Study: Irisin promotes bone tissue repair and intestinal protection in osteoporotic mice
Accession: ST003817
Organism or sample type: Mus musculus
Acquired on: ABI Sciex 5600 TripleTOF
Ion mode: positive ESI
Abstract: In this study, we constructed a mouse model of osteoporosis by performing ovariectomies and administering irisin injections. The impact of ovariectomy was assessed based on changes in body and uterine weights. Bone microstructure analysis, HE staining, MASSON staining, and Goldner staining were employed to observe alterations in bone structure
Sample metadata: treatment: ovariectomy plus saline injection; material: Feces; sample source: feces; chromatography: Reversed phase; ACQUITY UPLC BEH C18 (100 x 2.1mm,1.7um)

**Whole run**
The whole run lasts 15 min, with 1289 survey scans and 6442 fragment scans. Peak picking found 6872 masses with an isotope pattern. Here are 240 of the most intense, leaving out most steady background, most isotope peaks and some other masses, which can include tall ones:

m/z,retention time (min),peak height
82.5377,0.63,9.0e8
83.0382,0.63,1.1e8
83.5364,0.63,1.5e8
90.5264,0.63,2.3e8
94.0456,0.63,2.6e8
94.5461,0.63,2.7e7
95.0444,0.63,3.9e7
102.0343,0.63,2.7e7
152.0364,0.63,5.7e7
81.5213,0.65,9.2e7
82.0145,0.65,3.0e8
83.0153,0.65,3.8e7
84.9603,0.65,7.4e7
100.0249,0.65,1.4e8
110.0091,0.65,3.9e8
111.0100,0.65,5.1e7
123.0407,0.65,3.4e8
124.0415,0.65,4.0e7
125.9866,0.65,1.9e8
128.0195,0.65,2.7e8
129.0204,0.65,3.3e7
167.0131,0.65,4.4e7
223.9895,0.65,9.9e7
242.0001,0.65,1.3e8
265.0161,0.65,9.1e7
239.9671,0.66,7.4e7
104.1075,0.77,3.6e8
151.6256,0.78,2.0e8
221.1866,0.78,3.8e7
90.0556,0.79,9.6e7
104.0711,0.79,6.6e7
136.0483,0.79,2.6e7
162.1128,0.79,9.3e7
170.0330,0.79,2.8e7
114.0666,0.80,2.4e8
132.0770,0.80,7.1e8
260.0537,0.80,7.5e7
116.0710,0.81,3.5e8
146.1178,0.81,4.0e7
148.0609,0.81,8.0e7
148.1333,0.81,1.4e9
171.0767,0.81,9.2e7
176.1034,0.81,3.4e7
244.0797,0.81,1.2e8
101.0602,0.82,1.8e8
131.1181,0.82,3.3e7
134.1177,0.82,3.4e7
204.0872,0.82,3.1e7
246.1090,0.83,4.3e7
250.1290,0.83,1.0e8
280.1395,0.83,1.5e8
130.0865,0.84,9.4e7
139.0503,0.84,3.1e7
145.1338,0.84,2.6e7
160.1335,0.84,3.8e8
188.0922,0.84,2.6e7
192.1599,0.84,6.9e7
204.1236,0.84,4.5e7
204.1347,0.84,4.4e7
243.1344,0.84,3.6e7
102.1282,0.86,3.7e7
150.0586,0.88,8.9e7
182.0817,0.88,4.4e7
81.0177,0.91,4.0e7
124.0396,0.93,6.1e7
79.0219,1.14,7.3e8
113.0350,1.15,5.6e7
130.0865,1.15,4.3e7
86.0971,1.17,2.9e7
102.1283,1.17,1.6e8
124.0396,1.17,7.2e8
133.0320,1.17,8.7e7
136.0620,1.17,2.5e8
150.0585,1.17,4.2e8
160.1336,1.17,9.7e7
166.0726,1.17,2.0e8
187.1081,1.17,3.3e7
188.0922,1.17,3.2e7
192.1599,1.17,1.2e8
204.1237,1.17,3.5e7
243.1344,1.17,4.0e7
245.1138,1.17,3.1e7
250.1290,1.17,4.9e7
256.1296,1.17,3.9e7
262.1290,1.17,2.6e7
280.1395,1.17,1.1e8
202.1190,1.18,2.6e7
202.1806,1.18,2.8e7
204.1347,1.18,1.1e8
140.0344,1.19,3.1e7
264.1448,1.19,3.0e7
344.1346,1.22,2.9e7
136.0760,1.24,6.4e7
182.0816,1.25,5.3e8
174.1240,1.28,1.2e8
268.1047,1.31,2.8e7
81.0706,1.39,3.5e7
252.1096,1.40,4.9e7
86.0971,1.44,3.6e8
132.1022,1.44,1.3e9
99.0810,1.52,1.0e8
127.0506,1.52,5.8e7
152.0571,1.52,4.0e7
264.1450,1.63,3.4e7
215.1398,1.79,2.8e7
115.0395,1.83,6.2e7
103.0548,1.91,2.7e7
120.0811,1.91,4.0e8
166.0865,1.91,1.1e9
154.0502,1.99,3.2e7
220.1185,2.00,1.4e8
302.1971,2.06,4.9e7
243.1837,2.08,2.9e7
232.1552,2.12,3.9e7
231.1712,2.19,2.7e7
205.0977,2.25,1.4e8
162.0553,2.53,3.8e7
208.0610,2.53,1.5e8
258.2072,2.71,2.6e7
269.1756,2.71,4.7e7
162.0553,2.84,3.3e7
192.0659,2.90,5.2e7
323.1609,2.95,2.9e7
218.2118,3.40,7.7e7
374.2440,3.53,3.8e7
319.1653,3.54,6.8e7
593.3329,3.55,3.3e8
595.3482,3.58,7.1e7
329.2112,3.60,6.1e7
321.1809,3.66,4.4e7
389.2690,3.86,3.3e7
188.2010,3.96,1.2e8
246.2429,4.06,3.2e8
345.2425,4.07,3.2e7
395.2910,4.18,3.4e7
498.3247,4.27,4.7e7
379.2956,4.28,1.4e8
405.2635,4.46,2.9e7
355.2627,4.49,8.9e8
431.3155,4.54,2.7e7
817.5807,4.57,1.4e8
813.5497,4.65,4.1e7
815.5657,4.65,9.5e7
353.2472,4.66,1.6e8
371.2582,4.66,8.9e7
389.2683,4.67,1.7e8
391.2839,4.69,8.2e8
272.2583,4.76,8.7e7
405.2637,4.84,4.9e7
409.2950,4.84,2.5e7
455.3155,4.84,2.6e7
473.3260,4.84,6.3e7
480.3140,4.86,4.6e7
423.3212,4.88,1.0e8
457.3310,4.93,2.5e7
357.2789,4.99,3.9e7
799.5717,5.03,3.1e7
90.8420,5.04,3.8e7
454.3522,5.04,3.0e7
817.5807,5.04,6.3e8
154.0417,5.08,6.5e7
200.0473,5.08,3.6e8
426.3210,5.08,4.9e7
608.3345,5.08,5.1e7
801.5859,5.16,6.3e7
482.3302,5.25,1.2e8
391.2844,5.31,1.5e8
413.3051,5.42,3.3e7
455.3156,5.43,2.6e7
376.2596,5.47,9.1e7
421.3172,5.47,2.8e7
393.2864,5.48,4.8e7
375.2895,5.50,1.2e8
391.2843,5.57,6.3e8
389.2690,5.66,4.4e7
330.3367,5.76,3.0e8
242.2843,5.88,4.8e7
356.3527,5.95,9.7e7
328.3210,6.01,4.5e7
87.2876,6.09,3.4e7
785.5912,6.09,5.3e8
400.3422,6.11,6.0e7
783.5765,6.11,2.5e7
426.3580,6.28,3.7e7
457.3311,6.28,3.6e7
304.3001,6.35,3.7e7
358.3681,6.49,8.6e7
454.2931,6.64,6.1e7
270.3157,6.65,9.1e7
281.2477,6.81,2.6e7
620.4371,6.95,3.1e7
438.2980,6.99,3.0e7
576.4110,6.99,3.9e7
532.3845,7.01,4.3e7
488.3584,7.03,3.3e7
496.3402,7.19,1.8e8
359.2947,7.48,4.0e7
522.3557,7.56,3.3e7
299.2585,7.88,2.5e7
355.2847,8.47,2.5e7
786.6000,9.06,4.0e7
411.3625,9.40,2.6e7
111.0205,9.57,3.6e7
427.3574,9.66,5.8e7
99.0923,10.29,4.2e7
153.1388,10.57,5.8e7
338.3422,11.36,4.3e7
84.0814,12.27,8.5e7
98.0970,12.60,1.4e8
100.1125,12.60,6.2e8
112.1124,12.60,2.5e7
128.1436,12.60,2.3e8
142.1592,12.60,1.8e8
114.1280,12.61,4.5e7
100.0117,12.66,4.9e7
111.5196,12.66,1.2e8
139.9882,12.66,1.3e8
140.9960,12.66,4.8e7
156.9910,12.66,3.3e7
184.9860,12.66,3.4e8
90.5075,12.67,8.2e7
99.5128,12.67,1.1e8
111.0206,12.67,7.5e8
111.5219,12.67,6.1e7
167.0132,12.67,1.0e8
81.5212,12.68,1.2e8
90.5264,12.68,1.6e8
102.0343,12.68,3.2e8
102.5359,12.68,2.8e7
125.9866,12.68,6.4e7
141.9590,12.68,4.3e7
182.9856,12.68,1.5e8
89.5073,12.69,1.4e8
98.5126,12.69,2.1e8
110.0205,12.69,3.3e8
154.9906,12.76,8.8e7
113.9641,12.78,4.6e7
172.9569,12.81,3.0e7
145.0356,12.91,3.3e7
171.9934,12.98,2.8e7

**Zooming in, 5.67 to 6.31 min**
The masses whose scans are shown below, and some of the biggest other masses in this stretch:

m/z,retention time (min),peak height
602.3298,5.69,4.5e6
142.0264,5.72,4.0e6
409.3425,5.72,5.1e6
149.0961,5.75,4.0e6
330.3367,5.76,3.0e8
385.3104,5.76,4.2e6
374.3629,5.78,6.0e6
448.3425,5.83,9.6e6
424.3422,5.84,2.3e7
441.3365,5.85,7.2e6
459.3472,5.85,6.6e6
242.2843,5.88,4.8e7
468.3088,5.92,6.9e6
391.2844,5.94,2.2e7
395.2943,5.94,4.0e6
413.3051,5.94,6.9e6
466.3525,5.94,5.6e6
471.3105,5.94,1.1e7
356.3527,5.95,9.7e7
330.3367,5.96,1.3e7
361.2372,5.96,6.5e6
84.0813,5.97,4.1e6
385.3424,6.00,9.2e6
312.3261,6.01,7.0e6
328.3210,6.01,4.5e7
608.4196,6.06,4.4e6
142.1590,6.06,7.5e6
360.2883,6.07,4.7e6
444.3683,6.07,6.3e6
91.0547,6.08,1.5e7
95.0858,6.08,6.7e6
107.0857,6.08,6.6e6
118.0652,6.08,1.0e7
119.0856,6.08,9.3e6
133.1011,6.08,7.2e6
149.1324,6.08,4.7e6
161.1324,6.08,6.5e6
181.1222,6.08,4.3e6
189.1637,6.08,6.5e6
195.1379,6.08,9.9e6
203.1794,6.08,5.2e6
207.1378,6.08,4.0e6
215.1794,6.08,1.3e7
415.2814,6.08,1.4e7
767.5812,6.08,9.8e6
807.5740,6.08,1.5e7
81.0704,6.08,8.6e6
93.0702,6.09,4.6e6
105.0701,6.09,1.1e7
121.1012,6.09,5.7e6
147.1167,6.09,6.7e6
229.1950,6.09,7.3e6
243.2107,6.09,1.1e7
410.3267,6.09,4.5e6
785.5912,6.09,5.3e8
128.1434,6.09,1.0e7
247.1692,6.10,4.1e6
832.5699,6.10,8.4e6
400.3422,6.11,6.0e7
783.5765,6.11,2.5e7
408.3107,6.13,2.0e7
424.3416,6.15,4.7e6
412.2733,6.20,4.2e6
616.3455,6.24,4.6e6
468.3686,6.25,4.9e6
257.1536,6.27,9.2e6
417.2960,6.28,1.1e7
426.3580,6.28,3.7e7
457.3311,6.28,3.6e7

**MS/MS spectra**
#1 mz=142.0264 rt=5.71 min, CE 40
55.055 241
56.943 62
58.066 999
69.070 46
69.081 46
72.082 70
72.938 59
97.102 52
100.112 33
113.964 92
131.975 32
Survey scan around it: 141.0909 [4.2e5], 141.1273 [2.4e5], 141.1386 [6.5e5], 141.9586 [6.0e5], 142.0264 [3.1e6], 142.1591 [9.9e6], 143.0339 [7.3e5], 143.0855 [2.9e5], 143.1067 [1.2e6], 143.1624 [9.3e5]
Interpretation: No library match. No formula scored well. Small ions: 58.066 C3H8N+. The spectrum may be mixed.

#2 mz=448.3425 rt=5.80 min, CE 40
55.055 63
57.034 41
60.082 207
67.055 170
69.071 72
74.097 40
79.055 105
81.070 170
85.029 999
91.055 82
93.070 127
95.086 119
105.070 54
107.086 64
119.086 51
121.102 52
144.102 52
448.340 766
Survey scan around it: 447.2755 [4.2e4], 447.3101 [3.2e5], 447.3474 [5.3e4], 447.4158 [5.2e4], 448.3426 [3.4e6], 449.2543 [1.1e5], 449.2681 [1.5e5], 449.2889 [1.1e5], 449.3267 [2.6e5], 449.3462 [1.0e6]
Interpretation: CAR 20:4, C27H45NO4, [M+H]+ (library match). Compound class: acylcarnitine.
Peak formulas, by exact mass:
m/z 448.340 precursor
m/z 144.102 C7H14NO2+
m/z 121.102 C9H13+
m/z 119.086 C9H11+
m/z 107.086 C8H11+
m/z 105.070 C8H9+
m/z 95.086 C7H11+
m/z 93.070 C7H9+
m/z 91.055 C7H7+
m/z 85.029 C4H5O2+
m/z 81.070 C6H9+
m/z 79.055 C6H7+
m/z 69.071 C5H9+
m/z 67.055 C5H7+
m/z 60.082 C3H10N+
m/z 57.034 C3H5O+
m/z 55.055 C4H7+

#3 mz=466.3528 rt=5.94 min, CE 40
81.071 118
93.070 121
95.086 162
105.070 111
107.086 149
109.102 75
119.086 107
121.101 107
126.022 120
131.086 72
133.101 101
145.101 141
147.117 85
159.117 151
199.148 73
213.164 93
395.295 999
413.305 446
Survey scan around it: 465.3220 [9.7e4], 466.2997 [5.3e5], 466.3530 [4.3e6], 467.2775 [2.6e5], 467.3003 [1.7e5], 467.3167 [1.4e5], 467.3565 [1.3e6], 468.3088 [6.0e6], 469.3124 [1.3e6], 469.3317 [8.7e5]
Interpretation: Ion formula C27H48NO5+; adduct and structure open. (p = 0.99). Likely class: Steroids and steroid derivatives.
Peak formulas, by exact mass:
m/z 413.305 C27H41O3+ (2 H2O + NH3 lost)
m/z 395.295 C27H39O2+
m/z 213.164 C16H21+
m/z 199.148 C15H19+
m/z 159.117 C12H15+
m/z 147.117 C11H15+
m/z 145.101 C11H13+
m/z 133.101 C10H13+
m/z 131.086 C10H11+
m/z 121.101 C9H13+
m/z 119.086 C9H11+
m/z 109.102 C8H13+
m/z 107.086 C8H11+
m/z 105.070 C8H9+
m/z 95.086 C7H11+
m/z 93.070 C7H9+
m/z 81.071 C6H9+

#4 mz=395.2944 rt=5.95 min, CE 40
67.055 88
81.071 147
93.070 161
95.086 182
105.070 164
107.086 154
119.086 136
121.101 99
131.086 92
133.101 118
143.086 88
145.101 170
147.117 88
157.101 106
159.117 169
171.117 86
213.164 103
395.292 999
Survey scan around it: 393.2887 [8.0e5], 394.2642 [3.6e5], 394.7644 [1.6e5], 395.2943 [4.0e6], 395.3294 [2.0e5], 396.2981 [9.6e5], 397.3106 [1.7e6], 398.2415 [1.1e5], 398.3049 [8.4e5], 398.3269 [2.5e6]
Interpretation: Appears at about the same time as scan 3, which has this ion among its fragments, so it may be a piece broken off in the ion source. From this scan alone: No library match. No formula scored well. Small ions: 157.101 C12H13+, 147.117 C11H15+, 145.101 C11H13+, 143.086 C11H11+, 133.101 C10H13+, 131.086 C10H11+, 121.101 C9H13+, 119.086 C9H11+, 107.086 C8H11+, 105.070 C8H9+, 95.086 C7H11+, 93.070 C7H9+, 81.071 C6H9+, 67.055 C5H7+.

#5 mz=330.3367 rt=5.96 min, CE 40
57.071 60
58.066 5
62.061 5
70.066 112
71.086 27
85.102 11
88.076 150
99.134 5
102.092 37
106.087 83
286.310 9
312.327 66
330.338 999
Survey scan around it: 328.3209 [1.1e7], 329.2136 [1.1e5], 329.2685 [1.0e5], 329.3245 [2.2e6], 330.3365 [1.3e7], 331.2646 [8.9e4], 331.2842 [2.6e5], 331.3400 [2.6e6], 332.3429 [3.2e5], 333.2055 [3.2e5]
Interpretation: Level 3: related to the [M+H]+ ion of Lauryldiethanolamine, CCCCCCCCCCCCN(CCO)CCO, with +C4H8 (+56.0626 Da). Formula C20H43NO2, [M+H]+. Suggests C4H8 more (longer chain).
Peak formulas, by exact mass:
m/z 330.338 precursor
m/z 312.327 C20H42NO+ (H2O lost)
m/z 106.087 C4H12NO2+
m/z 102.092 C5H12NO+
m/z 88.076 C4H10NO+
m/z 85.102 C6H13+
m/z 71.086 C5H11+
m/z 70.066 C4H8N+
m/z 62.061 C2H8NO+
m/z 58.066 C3H8N+
m/z 57.071 C4H9+

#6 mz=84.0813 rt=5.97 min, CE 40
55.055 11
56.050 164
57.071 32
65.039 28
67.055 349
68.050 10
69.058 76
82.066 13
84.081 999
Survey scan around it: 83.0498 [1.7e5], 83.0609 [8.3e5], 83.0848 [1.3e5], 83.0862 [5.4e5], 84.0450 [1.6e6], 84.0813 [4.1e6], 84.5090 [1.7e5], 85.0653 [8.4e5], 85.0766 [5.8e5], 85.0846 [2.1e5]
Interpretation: Ion formula C5H10N+; adduct and structure open. Possibly formed in the source. (p = 0.92).
Peak formulas, by exact mass:
m/z 84.081 precursor
m/z 67.055 C5H7+ (NH3 lost)
m/z 57.071 C4H9+ (HCN lost)
m/z 56.050 C3H6N+ (C2H4 lost)

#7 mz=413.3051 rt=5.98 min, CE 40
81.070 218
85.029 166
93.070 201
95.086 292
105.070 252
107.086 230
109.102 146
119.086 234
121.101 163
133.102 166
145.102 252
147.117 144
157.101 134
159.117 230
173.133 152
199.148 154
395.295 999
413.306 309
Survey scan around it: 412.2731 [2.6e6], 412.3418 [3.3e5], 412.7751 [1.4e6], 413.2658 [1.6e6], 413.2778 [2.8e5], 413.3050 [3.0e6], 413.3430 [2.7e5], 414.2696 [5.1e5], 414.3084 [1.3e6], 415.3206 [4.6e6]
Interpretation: Elutes with scan 3, whose fragments include this mass, so it may be a piece broken off in the ion source. Going by this scan only: Ion formula C27H41O3+; adduct and structure open. (p = 1.00). Likely class: Steroids and steroid derivatives.
Peak formulas, by exact mass:
m/z 413.306 precursor
m/z 395.295 C27H39O2+ (H2O lost)
m/z 199.148 C15H19+
m/z 173.133 C13H17+
m/z 159.117 C12H15+
m/z 157.101 C12H13+
m/z 147.117 C11H15+
m/z 145.102 C11H13+
m/z 133.102 C10H13+
m/z 121.101 C9H13+
m/z 119.086 C9H11+
m/z 109.102 C8H13+
m/z 107.086 C8H11+
m/z 105.070 C8H9+
m/z 95.086 C7H11+
m/z 93.070 C7H9+
m/z 85.029 C4H5O2+
m/z 81.070 C6H9+

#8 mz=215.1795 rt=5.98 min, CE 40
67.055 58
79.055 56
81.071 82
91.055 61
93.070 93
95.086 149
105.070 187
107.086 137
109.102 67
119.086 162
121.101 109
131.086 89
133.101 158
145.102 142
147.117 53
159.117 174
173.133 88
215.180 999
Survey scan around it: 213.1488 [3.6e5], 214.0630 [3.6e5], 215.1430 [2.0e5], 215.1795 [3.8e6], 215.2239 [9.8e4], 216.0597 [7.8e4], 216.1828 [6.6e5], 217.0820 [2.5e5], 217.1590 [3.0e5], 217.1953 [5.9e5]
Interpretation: Ion formula C16H23+; adduct and structure open. Possibly formed in the source. (p = 1.00).
Peak formulas, by exact mass:
m/z 215.180 precursor
m/z 173.133 C13H17+ (C3H6 lost)
m/z 159.117 C12H15+ (C4H8 lost)
m/z 147.117 C11H15+ (C5H8 lost)
m/z 145.102 C11H13+ (C5H10 lost)
m/z 133.101 C10H13+ (C6H10 lost)
m/z 131.086 C10H11+ (C6H12 lost)
m/z 121.101 C9H13+ (C7H10 lost)
m/z 119.086 C9H11+ (C7H12 lost)
m/z 109.102 C8H13+ (C8H10 lost)
m/z 107.086 C8H11+ (C8H12 lost)
m/z 105.070 C8H9+ (C8H14 lost)
m/z 95.086 C7H11+ (C9H12 lost)
m/z 93.070 C7H9+ (C9H14 lost)
m/z 91.055 C7H7+ (C9H16 lost)
m/z 81.071 C6H9+ (C10H14 lost)
m/z 79.055 C6H7+ (C10H16 lost)
m/z 67.055 C5H7+ (C11H16 lost)

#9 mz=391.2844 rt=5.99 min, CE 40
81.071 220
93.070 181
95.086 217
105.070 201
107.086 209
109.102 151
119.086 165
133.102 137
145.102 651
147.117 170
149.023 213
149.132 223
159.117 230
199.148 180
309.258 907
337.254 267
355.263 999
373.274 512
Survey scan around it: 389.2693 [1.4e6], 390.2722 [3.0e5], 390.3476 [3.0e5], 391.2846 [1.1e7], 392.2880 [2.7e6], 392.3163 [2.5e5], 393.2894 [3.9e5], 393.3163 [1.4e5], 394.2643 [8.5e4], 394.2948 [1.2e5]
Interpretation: Ion formula C24H39O4+; adduct and structure open. (p = 1.00). Likely class: Steroids and steroid derivatives.
Peak formulas, by exact mass:
m/z 373.274 C24H37O3+ (H2O lost)
m/z 355.263 C24H35O2+ (2 H2O lost)
m/z 337.254 C24H33O+ (3 H2O lost)
m/z 309.258 C23H33+
m/z 199.148 C15H19+ (C9H20O4 lost)
m/z 159.117 C12H15+
m/z 149.132 C11H17+
m/z 149.023 C8H5O3+
m/z 147.117 C11H15+
m/z 145.102 C11H13+
m/z 133.102 C10H13+
m/z 119.086 C9H11+
m/z 109.102 C8H13+
m/z 107.086 C8H11+
m/z 105.070 C8H9+
m/z 95.086 C7H11+
m/z 93.070 C7H9+
m/z 81.071 C6H9+

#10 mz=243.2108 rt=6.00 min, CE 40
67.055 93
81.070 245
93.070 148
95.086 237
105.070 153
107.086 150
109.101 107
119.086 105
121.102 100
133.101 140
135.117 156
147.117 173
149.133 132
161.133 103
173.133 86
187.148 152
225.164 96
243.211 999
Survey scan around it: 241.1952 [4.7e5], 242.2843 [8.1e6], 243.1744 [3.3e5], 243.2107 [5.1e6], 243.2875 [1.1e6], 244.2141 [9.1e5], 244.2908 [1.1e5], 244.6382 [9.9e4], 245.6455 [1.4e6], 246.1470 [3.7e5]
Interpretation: Ion formula C18H27+; adduct and structure open. (p = 1.00).
Peak formulas, by exact mass:
m/z 243.211 precursor
m/z 187.148 C14H19+ (C4H8 lost)
m/z 173.133 C13H17+ (C5H10 lost)
m/z 161.133 C12H17+ (C6H10 lost)
m/z 149.133 C11H17+ (C7H10 lost)
m/z 147.117 C11H15+ (C7H12 lost)
m/z 135.117 C10H15+ (C8H12 lost)
m/z 133.101 C10H13+ (C8H14 lost)
m/z 121.102 C9H13+ (C9H14 lost)
m/z 119.086 C9H11+ (C9H16 lost)
m/z 109.101 C8H13+ (C10H14 lost)
m/z 107.086 C8H11+ (C10H16 lost)
m/z 105.070 C8H9+ (C10H18 lost)
m/z 95.086 C7H11+ (C11H16 lost)
m/z 93.070 C7H9+ (C11H18 lost)
m/z 81.070 C6H9+ (C12H18 lost)
m/z 67.055 C5H7+ (C13H20 lost)

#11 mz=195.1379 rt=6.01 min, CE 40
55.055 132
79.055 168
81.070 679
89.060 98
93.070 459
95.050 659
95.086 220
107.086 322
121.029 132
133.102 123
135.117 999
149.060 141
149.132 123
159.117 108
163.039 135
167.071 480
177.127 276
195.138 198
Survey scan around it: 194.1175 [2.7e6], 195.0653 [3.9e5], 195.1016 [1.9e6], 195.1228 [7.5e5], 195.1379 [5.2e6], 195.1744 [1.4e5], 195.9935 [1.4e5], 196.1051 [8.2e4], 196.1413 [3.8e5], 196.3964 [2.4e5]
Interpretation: Likely formula C12H18O2 ([M+H]+, ion C12H19O2+). (p = 0.93). Likely class: Lactones.
Peak formulas, by exact mass:
m/z 195.138 precursor
m/z 177.127 C12H17O+ (H2O lost)
m/z 159.117 C12H15+ (2 H2O lost)
m/z 149.132 C11H17+ (CH2O2 lost)
m/z 135.117 C10H15+ (C2H4O2 lost)
m/z 133.102 C10H13+ (C2H6O2 lost)
m/z 107.086 C8H11+ (C4H8O2 lost)
m/z 95.086 C7H11+ (C5H8O2 lost)
m/z 95.050 C6H7O+ (C6H12O lost)
m/z 93.070 C7H9+ (C5H10O2 lost)
m/z 81.070 C6H9+ (C6H10O2 lost)
m/z 79.055 C6H7+ (C6H12O2 lost)
m/z 55.055 C4H7+ (C8H12O2 lost)

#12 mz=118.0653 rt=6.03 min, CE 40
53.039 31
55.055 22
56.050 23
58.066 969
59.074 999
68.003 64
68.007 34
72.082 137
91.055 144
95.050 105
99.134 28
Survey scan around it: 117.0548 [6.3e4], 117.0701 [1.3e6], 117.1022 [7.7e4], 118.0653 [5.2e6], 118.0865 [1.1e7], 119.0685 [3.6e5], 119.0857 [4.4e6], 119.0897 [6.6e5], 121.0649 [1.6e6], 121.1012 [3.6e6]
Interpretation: Ion formula C8H8N+; adduct and structure open. The spectrum may be mixed.

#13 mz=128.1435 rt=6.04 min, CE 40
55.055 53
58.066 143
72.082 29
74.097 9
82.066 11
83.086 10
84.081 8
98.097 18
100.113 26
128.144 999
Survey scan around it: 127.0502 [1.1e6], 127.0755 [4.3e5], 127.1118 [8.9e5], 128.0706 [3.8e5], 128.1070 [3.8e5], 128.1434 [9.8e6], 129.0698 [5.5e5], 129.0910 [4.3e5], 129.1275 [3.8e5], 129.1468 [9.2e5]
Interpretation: Ion formula C8H18N+; adduct and structure open. (p = 1.00).
Peak formulas, by exact mass:
m/z 128.144 precursor
m/z 100.113 C6H14N+ (C2H4 lost)
m/z 98.097 C6H12N+ (C2H6 lost)
m/z 84.081 C5H10N+ (C3H8 lost)
m/z 83.086 C6H11+ (C2H7N lost)
m/z 74.097 C4H12N+ (C4H6 lost)
m/z 72.082 C4H10N+ (C4H8 lost)
m/z 58.066 C3H8N+ (C5H10 lost)
m/z 55.055 C4H7+ (C4H11N lost)

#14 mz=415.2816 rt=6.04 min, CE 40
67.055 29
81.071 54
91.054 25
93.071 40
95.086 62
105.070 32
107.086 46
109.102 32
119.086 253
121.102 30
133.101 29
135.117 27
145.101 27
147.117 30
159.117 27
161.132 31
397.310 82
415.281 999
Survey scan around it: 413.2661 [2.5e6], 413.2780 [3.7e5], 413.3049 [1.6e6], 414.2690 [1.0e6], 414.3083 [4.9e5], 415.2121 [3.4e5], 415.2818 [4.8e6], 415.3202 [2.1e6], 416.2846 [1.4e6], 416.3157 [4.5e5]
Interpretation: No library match. No formula scored well. Small ions: 147.117 C11H15+, 145.101 C11H13+, 135.117 C10H15+, 133.101 C10H13+, 121.102 C9H13+, 119.086 C9H11+, 109.102 C8H13+, 107.086 C8H11+, 105.070 C8H9+, 95.086 C7H11+, 93.071 C7H9+, 91.054 C7H7+, 81.071 C6H9+, 67.055 C5H7+.

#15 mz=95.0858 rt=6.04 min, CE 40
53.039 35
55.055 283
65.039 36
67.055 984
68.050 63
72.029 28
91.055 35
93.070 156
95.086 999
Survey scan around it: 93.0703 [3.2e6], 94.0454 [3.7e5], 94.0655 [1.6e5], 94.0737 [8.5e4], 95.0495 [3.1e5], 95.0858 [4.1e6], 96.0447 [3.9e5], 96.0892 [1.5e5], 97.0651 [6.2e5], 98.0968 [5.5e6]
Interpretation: Elutes with scan 8, which has this ion among its fragments, so it may be a piece formed before the scan. From this scan alone: Ion formula C7H11+; adduct and structure open. (p = 1.00).
Peak formulas, by exact mass:
m/z 95.086 precursor
m/z 67.055 C5H7+ (C2H4 lost)
m/z 55.055 C4H7+ (C3H4 lost)

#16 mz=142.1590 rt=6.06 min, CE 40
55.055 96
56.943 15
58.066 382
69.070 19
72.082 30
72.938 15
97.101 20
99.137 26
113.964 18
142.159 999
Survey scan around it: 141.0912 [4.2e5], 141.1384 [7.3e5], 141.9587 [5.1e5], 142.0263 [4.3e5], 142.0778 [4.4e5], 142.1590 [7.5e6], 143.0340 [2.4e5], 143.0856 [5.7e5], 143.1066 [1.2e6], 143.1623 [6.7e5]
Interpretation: Ion formula C9H20N+; adduct and structure open. (p = 0.99).
Peak formulas, by exact mass:
m/z 142.159 precursor
m/z 97.101 C7H13+ (C2H7N lost)
m/z 72.082 C4H10N+ (C5H10 lost)
m/z 69.070 C5H9+ (C4H11N lost)
m/z 58.066 C3H8N+ (C6H12 lost)
m/z 55.055 C4H7+ (C5H13N lost)

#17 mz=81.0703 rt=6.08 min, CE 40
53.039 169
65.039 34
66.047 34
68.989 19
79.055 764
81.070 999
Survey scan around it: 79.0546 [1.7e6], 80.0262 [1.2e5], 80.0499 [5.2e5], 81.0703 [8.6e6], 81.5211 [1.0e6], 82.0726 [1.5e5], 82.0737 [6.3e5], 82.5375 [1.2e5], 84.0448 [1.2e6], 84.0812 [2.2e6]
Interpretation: Ion formula C6H9+; adduct and structure open.

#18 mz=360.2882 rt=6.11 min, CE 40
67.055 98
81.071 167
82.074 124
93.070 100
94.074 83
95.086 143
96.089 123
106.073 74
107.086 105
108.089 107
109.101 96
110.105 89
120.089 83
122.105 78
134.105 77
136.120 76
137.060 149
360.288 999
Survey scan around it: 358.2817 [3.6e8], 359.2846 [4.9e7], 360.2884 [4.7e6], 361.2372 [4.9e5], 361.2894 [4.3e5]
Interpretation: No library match. Formula candidates: C23H38NO2+ 0.64. If right, neutral C23H37NO2, [M+H]+. Under C23H38NO2+: peaks explained: 137.060 C8H9O2+, 109.101 C8H13+, 107.086 C8H11+, 95.086 C7H11+, 93.070 C7H9+, 81.071 C6H9+, 67.055 C5H7+.

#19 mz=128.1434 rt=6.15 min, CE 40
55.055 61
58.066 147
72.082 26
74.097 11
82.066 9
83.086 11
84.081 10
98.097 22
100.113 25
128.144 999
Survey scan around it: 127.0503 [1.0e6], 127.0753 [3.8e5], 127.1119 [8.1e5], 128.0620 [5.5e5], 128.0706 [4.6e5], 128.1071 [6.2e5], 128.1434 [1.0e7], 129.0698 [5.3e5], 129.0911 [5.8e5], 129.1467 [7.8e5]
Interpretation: Ion formula C8H18N+; adduct and structure open. (p = 1.00).
Peak formulas, by exact mass:
m/z 128.144 precursor
m/z 100.113 C6H14N+ (C2H4 lost)
m/z 98.097 C6H12N+ (C2H6 lost)
m/z 84.081 C5H10N+ (C3H8 lost)
m/z 83.086 C6H11+ (C2H7N lost)
m/z 74.097 C4H12N+ (C4H6 lost)
m/z 72.082 C4H10N+ (C4H8 lost)
m/z 58.066 C3H8N+ (C5H10 lost)
m/z 55.055 C4H7+ (C4H11N lost)

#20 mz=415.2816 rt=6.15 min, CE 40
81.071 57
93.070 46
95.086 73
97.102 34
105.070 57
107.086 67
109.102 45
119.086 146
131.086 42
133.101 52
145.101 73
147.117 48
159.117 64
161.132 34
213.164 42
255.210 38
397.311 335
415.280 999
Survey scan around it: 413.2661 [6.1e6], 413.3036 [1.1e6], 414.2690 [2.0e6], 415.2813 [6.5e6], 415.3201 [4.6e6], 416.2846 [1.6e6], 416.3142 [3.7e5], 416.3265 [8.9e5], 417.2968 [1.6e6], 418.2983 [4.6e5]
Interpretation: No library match. No formula scored well. Small ions: 147.117 C11H15+, 145.101 C11H13+, 133.101 C10H13+, 131.086 C10H11+, 119.086 C9H11+, 109.102 C8H13+, 107.086 C8H11+, 105.070 C8H9+, 97.102 C7H13+, 95.086 C7H11+, 93.070 C7H9+, 81.071 C6H9+.

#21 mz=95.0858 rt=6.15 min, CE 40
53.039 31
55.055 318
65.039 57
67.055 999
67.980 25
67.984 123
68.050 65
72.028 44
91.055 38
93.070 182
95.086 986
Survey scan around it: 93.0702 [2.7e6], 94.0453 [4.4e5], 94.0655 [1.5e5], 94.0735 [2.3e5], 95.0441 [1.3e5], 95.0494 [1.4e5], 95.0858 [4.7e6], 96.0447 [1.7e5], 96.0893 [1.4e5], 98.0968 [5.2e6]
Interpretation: Appears at about the same time as scan 8, whose fragments include this mass, so it may be a piece broken off in the ion source. Going by this scan only: Ion formula C7H11+; adduct and structure open. (p = 1.00).
Peak formulas, by exact mass:
m/z 95.086 precursor
m/z 67.055 C5H7+ (C2H4 lost)
m/z 65.039 C5H5+ (C2H6 lost)
m/z 55.055 C4H7+ (C3H4 lost)

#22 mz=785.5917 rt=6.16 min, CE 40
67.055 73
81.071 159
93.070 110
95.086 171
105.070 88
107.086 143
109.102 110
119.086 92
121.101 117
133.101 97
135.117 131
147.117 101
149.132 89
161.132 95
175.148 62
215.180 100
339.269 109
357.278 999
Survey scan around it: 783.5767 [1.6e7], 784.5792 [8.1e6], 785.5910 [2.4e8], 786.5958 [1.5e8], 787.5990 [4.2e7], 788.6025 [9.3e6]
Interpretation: Ion formula C48H81O8+; adduct and structure open. (p = 1.00). Likely class: Steroids and steroid derivatives.
Peak formulas, by exact mass:
m/z 339.269 C24H35O+
m/z 215.180 C16H23+
m/z 175.148 C13H19+
m/z 161.132 C12H17+
m/z 149.132 C11H17+
m/z 147.117 C11H15+
m/z 135.117 C10H15+
m/z 133.101 C10H13+
m/z 121.101 C9H13+
m/z 119.086 C9H11+
m/z 109.102 C8H13+
m/z 107.086 C8H11+
m/z 105.070 C8H9+
m/z 95.086 C7H11+
m/z 93.070 C7H9+
m/z 81.071 C6H9+
m/z 67.055 C5H7+

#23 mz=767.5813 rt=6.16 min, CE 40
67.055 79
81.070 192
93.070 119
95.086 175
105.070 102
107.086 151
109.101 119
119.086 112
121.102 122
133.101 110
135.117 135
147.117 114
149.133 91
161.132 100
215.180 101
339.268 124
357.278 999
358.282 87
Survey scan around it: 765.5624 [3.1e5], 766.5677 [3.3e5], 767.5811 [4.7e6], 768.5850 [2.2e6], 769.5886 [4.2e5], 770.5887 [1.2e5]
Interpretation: Appears at about the same time as scan 22, and together they fit one molecule, C48H80O8, as [M+H]+ there and [M+H-H2O]+ here. So this ion is probably C48H79O7+.
Peak formulas, by exact mass:
m/z 339.268 C24H35O+
m/z 215.180 C16H23+
m/z 161.132 C12H17+
m/z 149.133 C11H17+
m/z 147.117 C11H15+
m/z 135.117 C10H15+
m/z 133.101 C10H13+
m/z 121.102 C9H13+
m/z 119.086 C9H11+
m/z 109.101 C8H13+
m/z 107.086 C8H11+
m/z 105.070 C8H9+
m/z 95.086 C7H11+
m/z 93.070 C7H9+
m/z 81.070 C6H9+
m/z 67.055 C5H7+

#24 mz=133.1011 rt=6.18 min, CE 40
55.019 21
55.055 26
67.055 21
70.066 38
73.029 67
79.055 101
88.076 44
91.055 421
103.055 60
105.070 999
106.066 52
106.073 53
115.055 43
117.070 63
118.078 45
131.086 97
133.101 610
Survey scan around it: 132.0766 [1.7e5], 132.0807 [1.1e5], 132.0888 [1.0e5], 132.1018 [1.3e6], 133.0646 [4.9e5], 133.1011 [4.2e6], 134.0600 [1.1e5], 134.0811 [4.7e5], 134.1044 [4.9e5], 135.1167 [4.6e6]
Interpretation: Comes out with scan 8, whose fragments include this mass, so it may be a piece formed before the scan. Going by this scan only: Ion formula C10H13+; adduct and structure open. (p = 1.00). Likely class: Benzene and substituted derivatives.
Peak formulas, by exact mass:
m/z 133.101 precursor
m/z 117.070 C9H9+ (CH4 lost)
m/z 105.070 C8H9+ (C2H4 lost)
m/z 103.055 C8H7+ (C2H6 lost)
m/z 91.055 C7H7+ (C3H6 lost)
m/z 79.055 C6H7+ (C4H6 lost)

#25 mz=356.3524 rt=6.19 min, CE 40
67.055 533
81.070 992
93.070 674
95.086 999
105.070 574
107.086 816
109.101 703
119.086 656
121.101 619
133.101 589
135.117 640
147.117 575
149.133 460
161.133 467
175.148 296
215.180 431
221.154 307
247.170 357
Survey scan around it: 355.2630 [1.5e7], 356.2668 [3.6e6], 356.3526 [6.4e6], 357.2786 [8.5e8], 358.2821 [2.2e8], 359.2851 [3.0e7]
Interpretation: Tentative composition C22H46NO2+. (p = 0.52).
Peak formulas, by exact mass:
m/z 175.148 C13H19+
m/z 161.133 C12H17+
m/z 149.133 C11H17+
m/z 147.117 C11H15+
m/z 135.117 C10H15+
m/z 133.101 C10H13+
m/z 121.101 C9H13+
m/z 119.086 C9H11+
m/z 109.101 C8H13+
m/z 107.086 C8H11+
m/z 105.070 C8H9+
m/z 95.086 C7H11+
m/z 93.070 C7H9+
m/z 81.070 C6H9+
m/z 67.055 C5H7+

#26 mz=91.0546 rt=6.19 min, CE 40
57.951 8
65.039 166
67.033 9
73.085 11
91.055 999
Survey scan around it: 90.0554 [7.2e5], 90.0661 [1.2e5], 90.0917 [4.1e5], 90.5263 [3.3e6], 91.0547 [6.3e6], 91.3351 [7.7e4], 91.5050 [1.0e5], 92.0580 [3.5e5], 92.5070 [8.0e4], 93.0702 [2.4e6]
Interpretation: This mass peaks at the same time as that of scan 8, whose fragments include this mass, so it may be a piece formed before the scan. Going by this scan only: Ion formula C7H7+; adduct and structure open. (p = 0.91).
Peak formulas, by exact mass:
m/z 91.055 precursor
m/z 65.039 C5H5+ (C2H2 lost)

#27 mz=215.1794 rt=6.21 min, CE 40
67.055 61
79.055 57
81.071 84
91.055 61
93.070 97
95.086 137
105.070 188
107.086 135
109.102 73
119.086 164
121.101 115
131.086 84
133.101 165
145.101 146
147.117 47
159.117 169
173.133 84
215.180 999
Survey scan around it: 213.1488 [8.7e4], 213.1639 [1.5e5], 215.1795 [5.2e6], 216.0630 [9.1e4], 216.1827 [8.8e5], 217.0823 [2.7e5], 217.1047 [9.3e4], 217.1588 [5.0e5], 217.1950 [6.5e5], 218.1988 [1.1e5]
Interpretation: Ion formula C16H23+; adduct and structure open. (p = 1.00).
Peak formulas, by exact mass:
m/z 215.180 precursor
m/z 173.133 C13H17+ (C3H6 lost)
m/z 159.117 C12H15+ (C4H8 lost)
m/z 147.117 C11H15+ (C5H8 lost)
m/z 145.101 C11H13+ (C5H10 lost)
m/z 133.101 C10H13+ (C6H10 lost)
m/z 131.086 C10H11+ (C6H12 lost)
m/z 121.101 C9H13+ (C7H10 lost)
m/z 119.086 C9H11+ (C7H12 lost)
m/z 109.102 C8H13+ (C8H10 lost)
m/z 107.086 C8H11+ (C8H12 lost)
m/z 105.070 C8H9+ (C8H14 lost)
m/z 95.086 C7H11+ (C9H12 lost)
m/z 93.070 C7H9+ (C9H14 lost)
m/z 91.055 C7H7+ (C9H16 lost)
m/z 81.071 C6H9+ (C10H14 lost)
m/z 79.055 C6H7+ (C10H16 lost)
m/z 67.055 C5H7+ (C11H16 lost)

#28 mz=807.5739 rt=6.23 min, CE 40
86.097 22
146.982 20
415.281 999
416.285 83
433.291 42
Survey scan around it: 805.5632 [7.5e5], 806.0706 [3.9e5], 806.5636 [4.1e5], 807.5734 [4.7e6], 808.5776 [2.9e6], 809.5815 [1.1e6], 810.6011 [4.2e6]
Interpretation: Appears at about the same time as scan 22, and the two masses fit one molecule, C48H80O8, as [M+H]+ there and [M+Na]+ here. The ion is then C48H80NaO8+.

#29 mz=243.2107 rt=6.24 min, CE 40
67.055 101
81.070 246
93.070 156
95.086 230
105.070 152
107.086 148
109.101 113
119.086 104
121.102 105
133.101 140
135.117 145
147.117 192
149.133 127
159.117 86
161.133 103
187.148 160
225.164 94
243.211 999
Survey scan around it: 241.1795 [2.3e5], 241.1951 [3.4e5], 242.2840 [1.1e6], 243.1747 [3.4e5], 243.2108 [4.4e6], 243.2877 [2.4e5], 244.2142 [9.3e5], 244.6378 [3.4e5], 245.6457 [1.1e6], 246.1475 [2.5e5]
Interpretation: Ion formula C18H27+; adduct and structure open. (p = 1.00).
Peak formulas, by exact mass:
m/z 243.211 precursor
m/z 187.148 C14H19+ (C4H8 lost)
m/z 161.133 C12H17+ (C6H10 lost)
m/z 159.117 C12H15+ (C6H12 lost)
m/z 149.133 C11H17+ (C7H10 lost)
m/z 147.117 C11H15+ (C7H12 lost)
m/z 135.117 C10H15+ (C8H12 lost)
m/z 133.101 C10H13+ (C8H14 lost)
m/z 121.102 C9H13+ (C9H14 lost)
m/z 119.086 C9H11+ (C9H16 lost)
m/z 109.101 C8H13+ (C10H14 lost)
m/z 107.086 C8H11+ (C10H16 lost)
m/z 105.070 C8H9+ (C10H18 lost)
m/z 95.086 C7H11+ (C11H16 lost)
m/z 93.070 C7H9+ (C11H18 lost)
m/z 81.070 C6H9+ (C12H18 lost)
m/z 67.055 C5H7+ (C13H20 lost)

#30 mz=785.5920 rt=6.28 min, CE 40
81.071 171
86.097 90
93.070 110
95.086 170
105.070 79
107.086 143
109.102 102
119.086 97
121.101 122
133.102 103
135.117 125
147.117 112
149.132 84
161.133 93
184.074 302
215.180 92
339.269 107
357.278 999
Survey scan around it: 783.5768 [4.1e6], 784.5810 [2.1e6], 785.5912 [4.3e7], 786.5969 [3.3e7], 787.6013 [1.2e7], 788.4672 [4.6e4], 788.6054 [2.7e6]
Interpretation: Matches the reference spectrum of Deoxycholic acid. Formula C24H40O4, ion [2M+H]+, structure CC(CCC(=O)O)C1CCC2C3CCC4CC(O)CCC4(C)C3CC(O)C12C. Ambiguous: ChenoDeoxyCholic acid (CC(CCC(=O)O)C1CCC2C3C(O)CC4CC(O)CCC4(C)C3CCC12C) fits too. Belongs to Lipids and lipid-like molecules / Steroids and steroid derivatives.
Peak formulas, by exact mass:
m/z 339.269 C24H35O+
m/z 215.180 C16H23+
m/z 161.133 C12H17+
m/z 149.132 C11H17+
m/z 147.117 C11H15+
m/z 135.117 C10H15+
m/z 133.102 C10H13+
m/z 121.101 C9H13+
m/z 119.086 C9H11+
m/z 109.102 C8H13+
m/z 107.086 C8H11+
m/z 105.070 C8H9+
m/z 95.086 C7H11+
m/z 93.070 C7H9+
m/z 81.071 C6H9+

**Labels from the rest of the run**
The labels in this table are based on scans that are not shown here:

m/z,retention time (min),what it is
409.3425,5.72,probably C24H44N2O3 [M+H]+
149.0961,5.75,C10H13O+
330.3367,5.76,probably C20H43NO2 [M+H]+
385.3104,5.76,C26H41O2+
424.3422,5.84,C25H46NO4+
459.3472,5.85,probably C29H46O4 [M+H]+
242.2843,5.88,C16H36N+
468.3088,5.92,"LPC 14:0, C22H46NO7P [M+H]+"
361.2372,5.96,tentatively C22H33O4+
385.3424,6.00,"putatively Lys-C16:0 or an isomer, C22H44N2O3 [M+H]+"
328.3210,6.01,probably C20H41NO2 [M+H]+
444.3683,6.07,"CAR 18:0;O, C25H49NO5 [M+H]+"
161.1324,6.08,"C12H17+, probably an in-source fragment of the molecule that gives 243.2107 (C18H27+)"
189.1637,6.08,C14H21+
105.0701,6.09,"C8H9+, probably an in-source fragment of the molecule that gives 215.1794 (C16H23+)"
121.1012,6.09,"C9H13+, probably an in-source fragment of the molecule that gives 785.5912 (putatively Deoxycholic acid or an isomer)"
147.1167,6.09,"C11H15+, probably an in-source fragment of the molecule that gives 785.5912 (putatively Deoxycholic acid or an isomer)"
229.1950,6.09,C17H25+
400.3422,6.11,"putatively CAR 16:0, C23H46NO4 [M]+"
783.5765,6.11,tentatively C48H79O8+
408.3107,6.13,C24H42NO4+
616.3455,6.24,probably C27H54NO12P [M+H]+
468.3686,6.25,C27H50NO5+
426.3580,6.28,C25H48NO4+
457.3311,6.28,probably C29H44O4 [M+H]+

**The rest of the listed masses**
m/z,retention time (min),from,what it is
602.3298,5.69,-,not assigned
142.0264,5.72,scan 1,not assigned
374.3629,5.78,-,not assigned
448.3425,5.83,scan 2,"putatively CAR 20:4, C27H45NO4 [M+H]+"
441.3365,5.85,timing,probably [M+H-H2O]+ of the molecule that gives 459.3472 (C29H46O4)
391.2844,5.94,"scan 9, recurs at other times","C24H39O4+ (perhaps background, or a peak's tail)"
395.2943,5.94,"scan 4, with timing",probably an in-source fragment of the molecule that gives 466.3525 (C27H48NO5+)
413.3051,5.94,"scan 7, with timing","C27H41O3+, probably an in-source fragment of the molecule that gives 466.3525 (C27H48NO5+)"
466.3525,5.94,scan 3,C27H48NO5+
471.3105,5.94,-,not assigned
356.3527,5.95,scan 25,tentatively C22H46NO2+
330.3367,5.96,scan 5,probably C20H43NO2 [M+H]+
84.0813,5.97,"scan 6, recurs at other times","C5H10N+ (perhaps background, or a peak's tail)"
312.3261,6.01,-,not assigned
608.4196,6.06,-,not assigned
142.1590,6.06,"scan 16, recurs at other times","C9H20N+ (perhaps background, or a peak's tail)"
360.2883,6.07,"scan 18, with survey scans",probably an isotope peak of 357.2787
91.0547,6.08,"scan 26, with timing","C7H7+, probably an in-source fragment of the molecule that gives 215.1794 (C16H23+)"
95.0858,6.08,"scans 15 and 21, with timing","C7H11+, probably an in-source fragment of the molecule that gives 785.5912 (putatively Deoxycholic acid or an isomer)"
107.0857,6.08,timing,probably an in-source fragment of the molecule that gives 785.5912 (putatively Deoxycholic acid or an isomer)
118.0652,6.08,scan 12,probably C8H8N+ (the spectrum may be mixed)
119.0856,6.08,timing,probably an in-source fragment of the molecule that gives 215.1794 (C16H23+)
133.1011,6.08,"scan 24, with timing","C10H13+, probably an in-source fragment of the molecule that gives 215.1794 (C16H23+)"
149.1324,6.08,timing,probably an in-source fragment of the molecule that gives 243.2107 (C18H27+)
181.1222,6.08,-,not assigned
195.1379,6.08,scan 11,probably C12H18O2 [M+H]+
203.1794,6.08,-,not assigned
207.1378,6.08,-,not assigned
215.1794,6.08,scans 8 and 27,C16H23+
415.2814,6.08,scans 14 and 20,not assigned
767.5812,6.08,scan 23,tentatively C48H79O7+
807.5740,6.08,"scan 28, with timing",probably [2M+Na]+ of the molecule that gives 785.5912 (putatively Deoxycholic acid or an isomer)
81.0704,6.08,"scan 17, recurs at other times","probably C6H9+ (perhaps background, or a peak's tail)"
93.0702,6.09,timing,probably an in-source fragment of the molecule that gives 785.5912 (putatively Deoxycholic acid or an isomer)
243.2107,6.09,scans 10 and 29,C18H27+
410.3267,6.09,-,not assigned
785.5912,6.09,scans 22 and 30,"putatively Deoxycholic acid or an isomer, C24H40O4 [2M+H]+"
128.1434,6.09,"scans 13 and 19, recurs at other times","C8H18N+ (perhaps background, or a peak's tail)"
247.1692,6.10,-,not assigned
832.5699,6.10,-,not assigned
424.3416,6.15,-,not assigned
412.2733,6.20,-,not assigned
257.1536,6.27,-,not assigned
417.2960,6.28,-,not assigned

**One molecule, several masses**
- At 5.85 min, 2 masses probably come from one molecule, C29H46O4: 459.3472 [M+H]+ and 441.3365 [M+H-H2O]+.
- At 6.09 min, 7 masses probably come from one molecule, putatively Deoxycholic acid or an isomer (C24H40O4): 785.5912 [2M+H]+, 807.5740 [2M+Na]+, 93.0702 fragment, 95.0858 fragment, 107.0857 fragment, 121.1012 fragment and 147.1167 fragment.